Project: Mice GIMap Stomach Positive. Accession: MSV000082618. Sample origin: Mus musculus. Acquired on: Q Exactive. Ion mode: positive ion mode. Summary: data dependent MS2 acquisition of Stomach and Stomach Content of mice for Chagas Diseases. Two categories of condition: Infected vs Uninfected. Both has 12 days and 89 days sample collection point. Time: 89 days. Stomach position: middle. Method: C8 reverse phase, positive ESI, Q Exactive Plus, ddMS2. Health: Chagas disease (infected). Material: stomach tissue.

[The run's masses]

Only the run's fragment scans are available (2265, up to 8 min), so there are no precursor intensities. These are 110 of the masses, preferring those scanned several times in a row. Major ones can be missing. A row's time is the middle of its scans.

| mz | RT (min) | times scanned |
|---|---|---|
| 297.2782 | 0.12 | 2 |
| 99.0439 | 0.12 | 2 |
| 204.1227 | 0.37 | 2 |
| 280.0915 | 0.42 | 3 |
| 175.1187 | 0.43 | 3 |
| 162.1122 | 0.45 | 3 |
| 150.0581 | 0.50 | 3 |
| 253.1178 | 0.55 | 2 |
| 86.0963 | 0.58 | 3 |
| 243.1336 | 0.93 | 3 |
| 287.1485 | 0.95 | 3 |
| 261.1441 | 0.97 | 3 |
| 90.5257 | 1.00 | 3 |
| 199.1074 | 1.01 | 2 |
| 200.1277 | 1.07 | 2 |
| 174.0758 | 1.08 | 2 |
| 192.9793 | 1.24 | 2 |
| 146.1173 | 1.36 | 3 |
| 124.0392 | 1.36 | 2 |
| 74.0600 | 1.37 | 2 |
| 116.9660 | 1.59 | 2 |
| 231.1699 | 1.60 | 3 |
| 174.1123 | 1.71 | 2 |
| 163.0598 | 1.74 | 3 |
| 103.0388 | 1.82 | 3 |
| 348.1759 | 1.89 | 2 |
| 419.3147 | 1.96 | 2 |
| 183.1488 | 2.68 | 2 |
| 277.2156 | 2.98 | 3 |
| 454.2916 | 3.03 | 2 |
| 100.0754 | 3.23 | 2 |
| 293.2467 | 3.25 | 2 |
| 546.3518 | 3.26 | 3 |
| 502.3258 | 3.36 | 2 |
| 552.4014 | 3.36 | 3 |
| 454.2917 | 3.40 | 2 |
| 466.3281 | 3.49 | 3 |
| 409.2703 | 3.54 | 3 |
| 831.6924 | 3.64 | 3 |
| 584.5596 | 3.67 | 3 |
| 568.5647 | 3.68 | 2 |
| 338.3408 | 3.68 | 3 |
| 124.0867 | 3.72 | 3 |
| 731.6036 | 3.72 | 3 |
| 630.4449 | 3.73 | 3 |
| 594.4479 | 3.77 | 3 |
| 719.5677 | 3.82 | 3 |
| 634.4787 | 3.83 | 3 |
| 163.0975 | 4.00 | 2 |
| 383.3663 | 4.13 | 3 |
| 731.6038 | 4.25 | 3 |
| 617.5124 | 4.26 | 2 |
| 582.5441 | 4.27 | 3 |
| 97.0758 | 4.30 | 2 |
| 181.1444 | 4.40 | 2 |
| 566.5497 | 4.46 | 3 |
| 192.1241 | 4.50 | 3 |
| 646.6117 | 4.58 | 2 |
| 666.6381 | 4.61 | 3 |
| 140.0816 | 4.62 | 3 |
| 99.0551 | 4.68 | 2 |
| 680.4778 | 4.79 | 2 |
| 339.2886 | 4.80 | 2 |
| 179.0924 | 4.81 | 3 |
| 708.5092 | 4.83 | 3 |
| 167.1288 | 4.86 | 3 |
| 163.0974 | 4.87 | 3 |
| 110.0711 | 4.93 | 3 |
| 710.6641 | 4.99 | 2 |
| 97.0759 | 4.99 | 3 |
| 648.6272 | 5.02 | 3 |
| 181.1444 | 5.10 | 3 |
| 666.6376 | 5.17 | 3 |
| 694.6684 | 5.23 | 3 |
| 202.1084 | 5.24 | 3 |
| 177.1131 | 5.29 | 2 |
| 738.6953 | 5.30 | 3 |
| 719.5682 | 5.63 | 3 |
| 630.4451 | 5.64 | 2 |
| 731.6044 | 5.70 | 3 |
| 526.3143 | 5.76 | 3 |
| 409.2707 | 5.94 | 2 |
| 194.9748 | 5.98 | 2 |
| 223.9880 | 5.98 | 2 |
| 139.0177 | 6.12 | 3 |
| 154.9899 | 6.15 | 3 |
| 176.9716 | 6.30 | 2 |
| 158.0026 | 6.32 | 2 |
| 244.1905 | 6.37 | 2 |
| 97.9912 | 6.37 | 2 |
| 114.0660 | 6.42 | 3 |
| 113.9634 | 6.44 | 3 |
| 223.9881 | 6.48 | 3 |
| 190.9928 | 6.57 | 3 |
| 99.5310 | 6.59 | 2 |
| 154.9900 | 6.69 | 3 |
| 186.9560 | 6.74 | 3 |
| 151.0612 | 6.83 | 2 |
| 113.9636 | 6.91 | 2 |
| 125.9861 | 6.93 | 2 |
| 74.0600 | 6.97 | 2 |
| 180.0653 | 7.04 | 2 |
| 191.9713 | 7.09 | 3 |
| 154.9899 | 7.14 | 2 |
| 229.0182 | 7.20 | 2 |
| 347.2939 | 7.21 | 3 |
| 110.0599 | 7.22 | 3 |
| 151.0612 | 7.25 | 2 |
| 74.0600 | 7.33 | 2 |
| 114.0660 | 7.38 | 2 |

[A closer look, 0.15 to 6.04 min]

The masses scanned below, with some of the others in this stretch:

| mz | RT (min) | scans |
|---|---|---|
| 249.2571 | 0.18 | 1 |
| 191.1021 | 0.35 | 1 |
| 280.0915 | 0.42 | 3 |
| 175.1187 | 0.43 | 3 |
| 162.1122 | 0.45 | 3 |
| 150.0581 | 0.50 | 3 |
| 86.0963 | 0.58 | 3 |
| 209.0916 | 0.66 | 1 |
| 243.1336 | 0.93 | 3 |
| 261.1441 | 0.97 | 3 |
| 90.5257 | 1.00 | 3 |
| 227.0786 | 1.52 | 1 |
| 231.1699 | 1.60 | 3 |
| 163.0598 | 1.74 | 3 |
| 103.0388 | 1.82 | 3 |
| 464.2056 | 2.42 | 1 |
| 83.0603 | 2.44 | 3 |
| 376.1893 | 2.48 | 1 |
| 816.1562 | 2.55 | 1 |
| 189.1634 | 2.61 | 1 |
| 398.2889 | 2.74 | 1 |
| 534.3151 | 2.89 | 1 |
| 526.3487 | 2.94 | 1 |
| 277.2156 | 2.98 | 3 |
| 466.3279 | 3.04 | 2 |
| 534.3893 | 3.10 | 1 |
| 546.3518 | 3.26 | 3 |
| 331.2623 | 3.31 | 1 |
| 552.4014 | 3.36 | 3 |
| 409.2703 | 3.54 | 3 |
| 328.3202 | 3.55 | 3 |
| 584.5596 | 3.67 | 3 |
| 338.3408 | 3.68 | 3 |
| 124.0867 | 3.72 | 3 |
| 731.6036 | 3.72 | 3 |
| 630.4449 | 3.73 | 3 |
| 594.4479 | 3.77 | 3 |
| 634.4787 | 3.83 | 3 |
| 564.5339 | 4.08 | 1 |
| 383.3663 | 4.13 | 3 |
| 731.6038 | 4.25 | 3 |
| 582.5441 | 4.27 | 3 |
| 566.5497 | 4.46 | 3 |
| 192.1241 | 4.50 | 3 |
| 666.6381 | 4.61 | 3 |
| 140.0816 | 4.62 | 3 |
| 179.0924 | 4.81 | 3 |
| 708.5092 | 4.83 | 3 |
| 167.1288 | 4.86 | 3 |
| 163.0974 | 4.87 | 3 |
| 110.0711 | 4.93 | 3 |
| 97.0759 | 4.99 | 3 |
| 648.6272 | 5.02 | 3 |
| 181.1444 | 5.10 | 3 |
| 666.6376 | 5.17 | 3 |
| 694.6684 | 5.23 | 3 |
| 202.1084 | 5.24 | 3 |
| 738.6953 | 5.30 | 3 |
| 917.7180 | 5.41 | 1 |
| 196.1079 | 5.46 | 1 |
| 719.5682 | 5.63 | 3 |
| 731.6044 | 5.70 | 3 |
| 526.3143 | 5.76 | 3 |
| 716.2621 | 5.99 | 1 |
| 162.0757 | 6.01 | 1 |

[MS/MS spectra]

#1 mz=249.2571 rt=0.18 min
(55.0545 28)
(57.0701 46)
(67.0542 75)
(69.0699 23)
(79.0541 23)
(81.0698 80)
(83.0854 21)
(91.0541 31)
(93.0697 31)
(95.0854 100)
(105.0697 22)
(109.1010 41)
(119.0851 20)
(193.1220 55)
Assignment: Ion formula C18H33+; adduct and structure open. Confidence 1.00.
Fragment ions: 55.0545 = C4H7+; 57.0701 = C4H9+; 67.0542 = C5H7+; 69.0699 = C5H9+; 79.0541 = C6H7+; 81.0698 = C6H9+; 83.0854 = C6H11+; 93.0697 = C7H9+; 95.0854 = C7H11+; 109.1010 = C8H13+

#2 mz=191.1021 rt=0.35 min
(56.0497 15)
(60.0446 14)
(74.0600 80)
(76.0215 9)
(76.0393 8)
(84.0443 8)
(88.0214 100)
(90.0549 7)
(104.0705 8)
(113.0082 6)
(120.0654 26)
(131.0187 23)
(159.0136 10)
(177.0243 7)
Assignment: Likely formula C7H14N2O4 ([M+H]+, ion C7H15N2O4+). Confidence 0.94. Likely class: Carboxylic acids and derivatives.
Structure candidates for C7H14N2O4 [M+H]+, most likely first: H-thr-ala-oh, CC(NC(=O)C(N)C(C)O)C(=O)O 0.10; none of these 0.90
Fragment ions: 56.0497 = C3H6N+; 60.0446 = C2H6NO+; 74.0600 = C3H8NO+; 76.0393 = C2H6NO2+; 84.0443 = C4H6NO+; 90.0549 = C3H8NO2+; 104.0705 = C4H10NO2+; 120.0654 = C4H10NO3+

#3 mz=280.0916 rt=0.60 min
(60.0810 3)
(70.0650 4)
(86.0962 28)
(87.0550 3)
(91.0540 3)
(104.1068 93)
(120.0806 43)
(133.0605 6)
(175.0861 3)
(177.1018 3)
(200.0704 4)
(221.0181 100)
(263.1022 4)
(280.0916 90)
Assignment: Ion formula C8H20NNaO6P+; adduct and structure open. Confidence 1.00. Likely class: Glycerophospholipids.
Fragment ions: 86.0962 = C5H12N+; 104.1068 = C5H14NO+; 120.0806 = C8H10N+; 221.0181 = C5H11NaO6P+; 280.0916 = precursor

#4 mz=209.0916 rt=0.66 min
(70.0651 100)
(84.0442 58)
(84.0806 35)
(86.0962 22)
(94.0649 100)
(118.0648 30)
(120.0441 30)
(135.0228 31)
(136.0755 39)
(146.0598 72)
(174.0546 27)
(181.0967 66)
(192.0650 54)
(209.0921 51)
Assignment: Ion formula C10H13N2O3+; adduct and structure open. Confidence 1.00.
Fragment ions: 70.0651 = C4H8N+; 84.0442 = C4H6NO+; 84.0806 = C5H10N+; 94.0649 = C6H8N+; 118.0648 = C8H8N+; 120.0441 = C7H6NO+; 136.0755 = C8H10NO+; 146.0598 = C9H8NO+; 174.0546 = C10H8NO2+; 181.0967 = C9H13N2O2+; 192.0650 = C10H10NO3+; 209.0921 = precursor

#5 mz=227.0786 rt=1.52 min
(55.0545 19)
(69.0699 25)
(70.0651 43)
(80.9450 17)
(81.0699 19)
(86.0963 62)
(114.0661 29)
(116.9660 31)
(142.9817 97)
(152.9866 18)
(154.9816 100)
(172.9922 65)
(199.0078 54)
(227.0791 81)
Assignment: Ion formula C11H12N2NaO2+; adduct and structure open. A better scan would help confirm this.

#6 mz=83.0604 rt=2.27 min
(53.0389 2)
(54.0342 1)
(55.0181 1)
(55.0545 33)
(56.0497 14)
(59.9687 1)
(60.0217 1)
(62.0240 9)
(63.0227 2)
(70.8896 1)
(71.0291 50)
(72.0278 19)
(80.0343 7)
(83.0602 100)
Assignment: Likely formula C4H6N2 ([M+H]+, ion C4H7N2+).

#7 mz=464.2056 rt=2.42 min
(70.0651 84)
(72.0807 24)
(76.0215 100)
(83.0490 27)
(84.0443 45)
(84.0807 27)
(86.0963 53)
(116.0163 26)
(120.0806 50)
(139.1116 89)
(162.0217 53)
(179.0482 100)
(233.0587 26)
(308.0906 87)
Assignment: Formula C19H33N3O8S, ion [M+H]+. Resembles 4-hydroxynonenal glutathione (CCCCCC(O)C(CC=O)SCC(NC(=O)CCC(N)C(=O)O)C(=O)NCC(=O)O) but not peak for peak; possibly an isomer.
Fragment ions: 76.0215 = C2H6NS+; 83.0490 = C5H7O+; 84.0443 = C4H6NO+; 84.0807 = C5H10N+; 86.0963 = C5H12N+; 116.0163 = C4H6NOS+; 139.1116 = C9H15O+; 162.0217 = C5H8NO3S+; 308.0906 = C10H18N3O6S+

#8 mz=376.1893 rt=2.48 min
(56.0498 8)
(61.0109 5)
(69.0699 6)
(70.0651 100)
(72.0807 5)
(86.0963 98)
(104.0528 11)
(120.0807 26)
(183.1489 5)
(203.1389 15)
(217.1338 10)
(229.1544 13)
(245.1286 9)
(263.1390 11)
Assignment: Likely formula C16H29N3O5S ([M+H]+, ion C16H30N3O5S+). Confidence 0.99.
Structure candidates for C16H29N3O5S [M+H]+, most likely first: CCC(C)C(NC(=O)C(CCSC)NC(C)=O)C(=O)NC(C)C(=O)O (in silico) 0.17; none of these 0.83
Fragment ions: 56.0498 = C3H6N+; 61.0109 = C2H5S+; 69.0699 = C5H9+; 70.0651 = C4H8N+; 72.0807 = C4H10N+; 86.0963 = C5H12N+; 104.0528 = C4H10NS+; 120.0807 = C8H10N+; 183.1489 = C10H19N2O+; 203.1389 = C9H19N2O3+; 217.1338 = C13H17N2O+; 229.1544 = C11H21N2O3+; 245.1286 = C14H17N2O2+; 263.1390 = C14H19N2O3+

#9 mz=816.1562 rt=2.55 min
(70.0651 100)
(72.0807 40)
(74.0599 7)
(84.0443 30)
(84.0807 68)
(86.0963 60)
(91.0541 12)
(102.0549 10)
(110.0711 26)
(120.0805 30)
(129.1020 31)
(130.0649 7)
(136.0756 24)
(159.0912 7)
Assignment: Fragments with one fitting formula: 159.0912 C10H11N2+, 136.0756 C8H10NO+, 130.0649 C9H8N+, 129.1020 C6H13N2O+, 120.0805 C8H10N+, 110.0711 C5H8N3+, 102.0549 C4H8NO2+, 91.0541 C7H7+, 86.0963 C5H12N+, 84.0807 C5H10N+, 84.0443 C4H6NO+, 74.0599 C3H8NO+, 72.0807 C4H10N+, 70.0651 C4H8N+.

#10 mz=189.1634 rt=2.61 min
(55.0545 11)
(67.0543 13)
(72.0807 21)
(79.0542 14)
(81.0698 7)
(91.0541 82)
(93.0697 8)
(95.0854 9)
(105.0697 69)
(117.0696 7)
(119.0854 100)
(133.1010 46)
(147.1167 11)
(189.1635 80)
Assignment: Ion formula C14H21+; adduct and structure open. Confidence 1.00.
Fragment ions: 55.0545 = C4H7+; 67.0543 = C5H7+; 79.0542 = C6H7+; 81.0698 = C6H9+; 91.0541 = C7H7+; 93.0697 = C7H9+; 95.0854 = C7H11+; 105.0697 = C8H9+; 117.0696 = C9H9+; 119.0854 = C9H11+; 133.1010 = C10H13+; 147.1167 = C11H15+; 189.1635 = precursor

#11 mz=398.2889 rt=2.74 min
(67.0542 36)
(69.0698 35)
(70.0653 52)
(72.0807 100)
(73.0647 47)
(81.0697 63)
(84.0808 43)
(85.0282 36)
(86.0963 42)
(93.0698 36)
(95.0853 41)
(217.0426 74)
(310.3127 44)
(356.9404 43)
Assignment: Ion formula probably C22H40NO5+. Confidence 0.84.
Fragment ions: 67.0542 = C5H7+; 69.0698 = C5H9+; 70.0653 = C4H8N+; 72.0807 = C4H10N+; 73.0647 = C4H9O+; 81.0697 = C6H9+; 84.0808 = C5H10N+; 85.0282 = C4H5O2+; 86.0963 = C5H12N+; 93.0698 = C7H9+; 95.0853 = C7H11+

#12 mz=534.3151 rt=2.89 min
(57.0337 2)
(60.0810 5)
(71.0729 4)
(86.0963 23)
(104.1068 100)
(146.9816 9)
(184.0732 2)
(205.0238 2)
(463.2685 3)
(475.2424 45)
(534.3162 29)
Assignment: Tentatively the lipid LPC 16:0;O (C24H50NO8P, [M+Na]+). Confidence 0.95.
Fragment ions: 60.0810 = C3H10N+; 86.0963 = C5H12N+; 104.1068 = C5H14NO+; 146.9816 = C2H5NaO4P+; 475.2424 = C21H41NaO8P+; 534.3162 = precursor

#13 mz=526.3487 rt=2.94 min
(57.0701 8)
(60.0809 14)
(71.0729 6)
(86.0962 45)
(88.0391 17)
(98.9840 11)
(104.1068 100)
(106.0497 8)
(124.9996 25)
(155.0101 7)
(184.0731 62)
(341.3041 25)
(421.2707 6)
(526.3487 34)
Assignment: Tentatively the lipid LPC 17:0;O (C25H52NO8P, [M+H]+). Confidence 0.83.
Fragment ions: 57.0701 = C4H9+; 60.0809 = C3H10N+; 86.0962 = C5H12N+; 88.0391 = C3H6NO2+; 98.9840 = H4O4P+; 104.1068 = C5H14NO+; 106.0497 = C3H8NO3+; 124.9996 = C2H6O4P+; 155.0101 = C3H8O5P+; 184.0731 = C5H15NO4P+; 341.3041 = C21H41O3+; 421.2707 = C21H42O6P+; 526.3487 = precursor

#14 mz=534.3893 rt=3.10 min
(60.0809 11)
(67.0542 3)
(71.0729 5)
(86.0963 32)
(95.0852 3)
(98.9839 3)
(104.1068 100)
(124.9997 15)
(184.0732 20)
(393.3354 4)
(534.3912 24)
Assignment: Ion formula C28H57NO6P+; adduct and structure open. Confidence 0.99.
Fragment ions: 60.0809 = C3H10N+; 86.0963 = C5H12N+; 104.1068 = C5H14NO+; 124.9997 = C2H6O4P+; 184.0732 = C5H15NO4P+; 534.3912 = precursor

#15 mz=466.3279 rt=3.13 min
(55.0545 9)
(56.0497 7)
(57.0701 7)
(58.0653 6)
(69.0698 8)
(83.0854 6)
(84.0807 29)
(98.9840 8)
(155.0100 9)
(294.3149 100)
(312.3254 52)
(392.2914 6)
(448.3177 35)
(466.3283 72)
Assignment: Ion formula C23H49NO6P+; adduct and structure open. Confidence 1.00.
Fragment ions: 55.0545 = C4H7+; 56.0497 = C3H6N+; 57.0701 = C4H9+; 58.0653 = C3H8N+; 69.0698 = C5H9+; 83.0854 = C6H11+; 84.0807 = C5H10N+; 98.9840 = H4O4P+; 155.0100 = C3H8O5P+; 294.3149 = C20H40N+; 312.3254 = C20H42NO+; 392.2914 = C20H43NO4P+; 448.3177 = C23H47NO5P+; 466.3283 = precursor

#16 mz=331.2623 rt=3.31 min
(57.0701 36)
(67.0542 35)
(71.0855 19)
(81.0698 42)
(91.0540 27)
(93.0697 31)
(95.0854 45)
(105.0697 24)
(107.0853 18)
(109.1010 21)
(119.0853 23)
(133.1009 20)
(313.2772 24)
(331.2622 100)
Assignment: Ion formula C22H35O2+; adduct and structure open. Confidence 0.99.
Fragment ions: 57.0701 = C4H9+; 67.0542 = C5H7+; 71.0855 = C5H11+; 81.0698 = C6H9+; 91.0540 = C7H7+; 93.0697 = C7H9+; 95.0854 = C7H11+; 105.0697 = C8H9+; 107.0853 = C8H11+; 109.1010 = C8H13+; 119.0853 = C9H11+; 133.1009 = C10H13+; 331.2622 = precursor

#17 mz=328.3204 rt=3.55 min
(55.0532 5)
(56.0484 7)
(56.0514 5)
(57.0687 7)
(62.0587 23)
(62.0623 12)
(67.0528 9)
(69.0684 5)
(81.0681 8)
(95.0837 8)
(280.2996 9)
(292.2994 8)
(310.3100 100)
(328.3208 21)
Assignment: Ion formula C20H42NO2+; adduct and structure open. May be an in-source fragment. Confidence 1.00.
Fragment ions: 55.0532 = C4H7+; 280.2996 = C19H38N+; 292.2994 = C20H38N+; 310.3100 = C20H40NO+; 328.3208 = precursor

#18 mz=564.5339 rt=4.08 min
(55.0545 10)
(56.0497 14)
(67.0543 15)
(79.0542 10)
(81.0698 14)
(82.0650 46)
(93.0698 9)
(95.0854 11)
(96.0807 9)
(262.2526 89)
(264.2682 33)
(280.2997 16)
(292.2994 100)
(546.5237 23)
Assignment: ceramide; Cer 36:2;O2; C36H69NO3; [M+H]+. Sum composition; the individual chains are not resolved.
Fragment ions: 55.0545 = C4H7+; 56.0497 = C3H6N+; 67.0543 = C5H7+; 79.0542 = C6H7+; 81.0698 = C6H9+; 82.0650 = C5H8N+; 93.0698 = C7H9+; 95.0854 = C7H11+; 96.0807 = C6H10N+; 262.2526 = C18H32N+; 264.2682 = C18H34N+; 280.2997 = C19H38N+; 292.2994 = C20H38N+; 546.5237 = C36H68NO2+

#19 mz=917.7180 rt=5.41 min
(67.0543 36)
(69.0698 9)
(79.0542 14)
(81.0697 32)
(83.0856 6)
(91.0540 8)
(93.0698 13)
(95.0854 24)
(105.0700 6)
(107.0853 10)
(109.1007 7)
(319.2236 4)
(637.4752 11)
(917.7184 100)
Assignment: Ion formula probably C57H98NaO7+.
Fragment ions: 67.0543 = C5H7+; 69.0698 = C5H9+; 79.0542 = C6H7+; 81.0697 = C6H9+; 83.0856 = C6H11+; 91.0540 = C7H7+; 93.0698 = C7H9+; 95.0854 = C7H11+; 105.0700 = C8H9+; 107.0853 = C8H11+; 109.1007 = C8H13+; 319.2236 = C18H32NaO3+; 917.7184 = precursor

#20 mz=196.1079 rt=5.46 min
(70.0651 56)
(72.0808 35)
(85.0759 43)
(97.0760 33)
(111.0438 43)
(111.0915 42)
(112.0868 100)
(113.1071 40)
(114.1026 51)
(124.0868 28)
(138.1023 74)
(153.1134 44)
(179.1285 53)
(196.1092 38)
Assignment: Tentatively 1-(1H-imidazol-5-ylmethyl)pyrrolidine-2-carboxylic acid, O=C(O)C1CCCN1Cc1cnc[nH]1 or a related isomer (C9H13N3O2, [M+H]+). Confidence 0.51.
Structure candidates for C9H13N3O2 [M+H]+, most likely first: 1-(1H-imidazol-5-ylmethyl)pyrrolidine-2-carboxylic acid, O=C(O)C1CCCN1Cc1cnc[nH]1 0.34; 3-(1H-imidazol-5-yl)-2-(prop-2-enylamino)propanoic acid, C=CCNC(Cc1cnc[nH]1)C(=O)O 0.05; none of these 0.61
Fragment ions: 70.0651 = C4H8N+; 72.0808 = C4H10N+; 85.0759 = C4H9N2+; 97.0760 = C5H9N2+; 111.0438 = C6H7O2+; 111.0915 = C6H11N2+; 112.0868 = C5H10N3+; 113.1071 = C6H13N2+; 114.1026 = C5H12N3+; 124.0868 = C6H10N3+; 138.1023 = C7H12N3+; 196.1092 = precursor

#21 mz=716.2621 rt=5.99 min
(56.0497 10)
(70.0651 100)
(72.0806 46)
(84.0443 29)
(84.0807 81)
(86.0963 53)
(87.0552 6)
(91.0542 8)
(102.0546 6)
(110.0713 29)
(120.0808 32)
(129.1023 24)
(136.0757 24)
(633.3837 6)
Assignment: Fragments with one fitting formula: 136.0757 C8H10NO+, 129.1023 C6H13N2O+, 120.0808 C8H10N+, 110.0713 C5H8N3+, 102.0546 C4H8NO2+, 91.0542 C7H7+, 87.0552 C3H7N2O+, 86.0963 C5H12N+, 84.0807 C5H10N+, 84.0443 C4H6NO+, 72.0806 C4H10N+, 70.0651 C4H8N+, 56.0497 C3H6N+.

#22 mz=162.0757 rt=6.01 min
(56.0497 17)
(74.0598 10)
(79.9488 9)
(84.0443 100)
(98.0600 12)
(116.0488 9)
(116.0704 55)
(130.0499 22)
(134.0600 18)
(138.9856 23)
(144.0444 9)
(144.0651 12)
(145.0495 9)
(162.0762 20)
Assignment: Likely formula C6H11NO4 ([M+H]+, ion C6H12NO4+). Confidence 0.89. Likely class: Carboxylic acids and derivatives.
Structure candidates for C6H11NO4 [M+H]+, most likely first: Glutamic acid gamma methyl ester, COC(=O)CCC(N)C(=O)O 0.13; methyl glutamate, COC(=O)C(N)CCC(=O)O 0.05; Aminoadipate, NC(CCCC(=O)O)C(=O)O 0.04; none of these 0.78
Fragment ions: 56.0497 = C3H6N+; 74.0598 = C3H8NO+; 84.0443 = C4H6NO+; 98.0600 = C5H8NO+; 116.0704 = C5H10NO2+; 130.0499 = C5H8NO3+; 144.0651 = C6H10NO3+; 145.0495 = C6H9O4+; 162.0762 = precursor

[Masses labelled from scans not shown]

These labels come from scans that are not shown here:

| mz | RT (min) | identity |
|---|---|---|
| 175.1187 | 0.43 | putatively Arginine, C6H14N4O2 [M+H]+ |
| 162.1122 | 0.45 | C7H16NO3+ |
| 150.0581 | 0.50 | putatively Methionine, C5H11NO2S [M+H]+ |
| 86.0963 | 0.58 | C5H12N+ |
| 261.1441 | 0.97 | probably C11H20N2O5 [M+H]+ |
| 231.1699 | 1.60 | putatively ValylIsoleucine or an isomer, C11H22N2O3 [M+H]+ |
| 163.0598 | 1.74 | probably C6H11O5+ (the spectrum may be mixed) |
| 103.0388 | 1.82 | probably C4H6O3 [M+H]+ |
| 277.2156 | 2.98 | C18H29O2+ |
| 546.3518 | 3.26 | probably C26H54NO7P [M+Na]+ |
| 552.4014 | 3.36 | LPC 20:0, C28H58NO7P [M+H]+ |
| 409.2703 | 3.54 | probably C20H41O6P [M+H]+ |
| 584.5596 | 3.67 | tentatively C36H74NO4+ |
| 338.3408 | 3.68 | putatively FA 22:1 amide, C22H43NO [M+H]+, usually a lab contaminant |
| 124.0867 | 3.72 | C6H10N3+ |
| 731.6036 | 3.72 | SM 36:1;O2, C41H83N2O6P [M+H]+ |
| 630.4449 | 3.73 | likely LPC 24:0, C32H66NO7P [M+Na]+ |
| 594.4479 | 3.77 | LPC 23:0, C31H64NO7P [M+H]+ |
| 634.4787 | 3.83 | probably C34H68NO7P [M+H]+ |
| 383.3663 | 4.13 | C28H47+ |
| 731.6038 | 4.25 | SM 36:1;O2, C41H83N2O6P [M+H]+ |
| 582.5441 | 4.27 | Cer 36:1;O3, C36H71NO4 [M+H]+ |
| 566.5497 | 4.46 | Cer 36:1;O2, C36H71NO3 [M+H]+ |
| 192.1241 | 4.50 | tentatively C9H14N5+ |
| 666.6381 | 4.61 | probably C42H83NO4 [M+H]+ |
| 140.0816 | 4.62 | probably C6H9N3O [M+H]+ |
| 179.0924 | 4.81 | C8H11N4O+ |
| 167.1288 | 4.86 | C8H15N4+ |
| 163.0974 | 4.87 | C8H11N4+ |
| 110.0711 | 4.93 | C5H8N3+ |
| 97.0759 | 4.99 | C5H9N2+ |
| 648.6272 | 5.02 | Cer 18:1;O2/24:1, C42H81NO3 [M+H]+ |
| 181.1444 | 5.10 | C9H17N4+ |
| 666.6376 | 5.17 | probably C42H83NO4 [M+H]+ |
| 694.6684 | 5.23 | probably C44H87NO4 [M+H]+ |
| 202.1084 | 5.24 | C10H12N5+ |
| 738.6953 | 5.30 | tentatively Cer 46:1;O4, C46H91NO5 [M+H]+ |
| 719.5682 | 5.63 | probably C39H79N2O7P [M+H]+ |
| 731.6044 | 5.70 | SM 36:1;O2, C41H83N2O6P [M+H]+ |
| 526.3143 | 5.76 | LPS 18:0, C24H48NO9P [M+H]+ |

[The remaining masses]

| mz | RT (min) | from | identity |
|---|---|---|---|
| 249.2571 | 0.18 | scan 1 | C18H33+ |
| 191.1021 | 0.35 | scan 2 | probably C7H14N2O4 [M+H]+ |
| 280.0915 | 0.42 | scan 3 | C8H20NNaO6P+ |
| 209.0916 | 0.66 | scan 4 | C10H13N2O3+ |
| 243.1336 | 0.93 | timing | probably [M+H-H2O]+ of the molecule that gives 261.1441 (C11H20N2O5) |
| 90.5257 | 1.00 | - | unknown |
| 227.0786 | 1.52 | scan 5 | probably C11H12N2NaO2+ |
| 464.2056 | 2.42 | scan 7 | tentatively 4-hydroxynonenal glutathione or an isomer, C19H33N3O8S [M+H]+ |
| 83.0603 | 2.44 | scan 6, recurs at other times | probably C4H6N2 [M+H]+ (perhaps background, or a peak's tail) |
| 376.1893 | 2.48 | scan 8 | probably C16H29N3O5S [M+H]+ |
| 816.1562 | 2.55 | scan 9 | unknown |
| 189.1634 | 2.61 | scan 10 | C14H21+ |
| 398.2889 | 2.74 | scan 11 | tentatively C22H40NO5+ |
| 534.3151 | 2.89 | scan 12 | tentatively LPC 16:0;O, C24H50NO8P [M+Na]+ |
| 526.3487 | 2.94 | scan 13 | tentatively LPC 17:0;O, C25H52NO8P [M+H]+ |
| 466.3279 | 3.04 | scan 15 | C23H49NO6P+ |
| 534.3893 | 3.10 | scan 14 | C28H57NO6P+ |
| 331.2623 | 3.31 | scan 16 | C22H35O2+ |
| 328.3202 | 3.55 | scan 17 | C20H42NO2+ |
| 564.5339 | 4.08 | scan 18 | Cer 36:2;O2, C36H69NO3 [M+H]+ |
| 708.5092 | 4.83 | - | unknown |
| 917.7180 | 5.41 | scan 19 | tentatively C57H98NaO7+ |
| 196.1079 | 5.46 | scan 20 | tentatively 1-(1H-imidazol-5-ylmethyl)pyrrolidine-2-carboxylic acid or an isomer, C9H13N3O2 [M+H]+ |
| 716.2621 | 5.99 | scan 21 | unknown |
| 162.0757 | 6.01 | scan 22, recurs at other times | probably C6H11NO4 [M+H]+ (perhaps background, or a peak's tail) |

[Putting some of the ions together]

- At 0.97 min, 2 masses probably come from one molecule, C11H20N2O5: 261.1441 [M+H]+ and 243.1336 [M+H-H2O]+.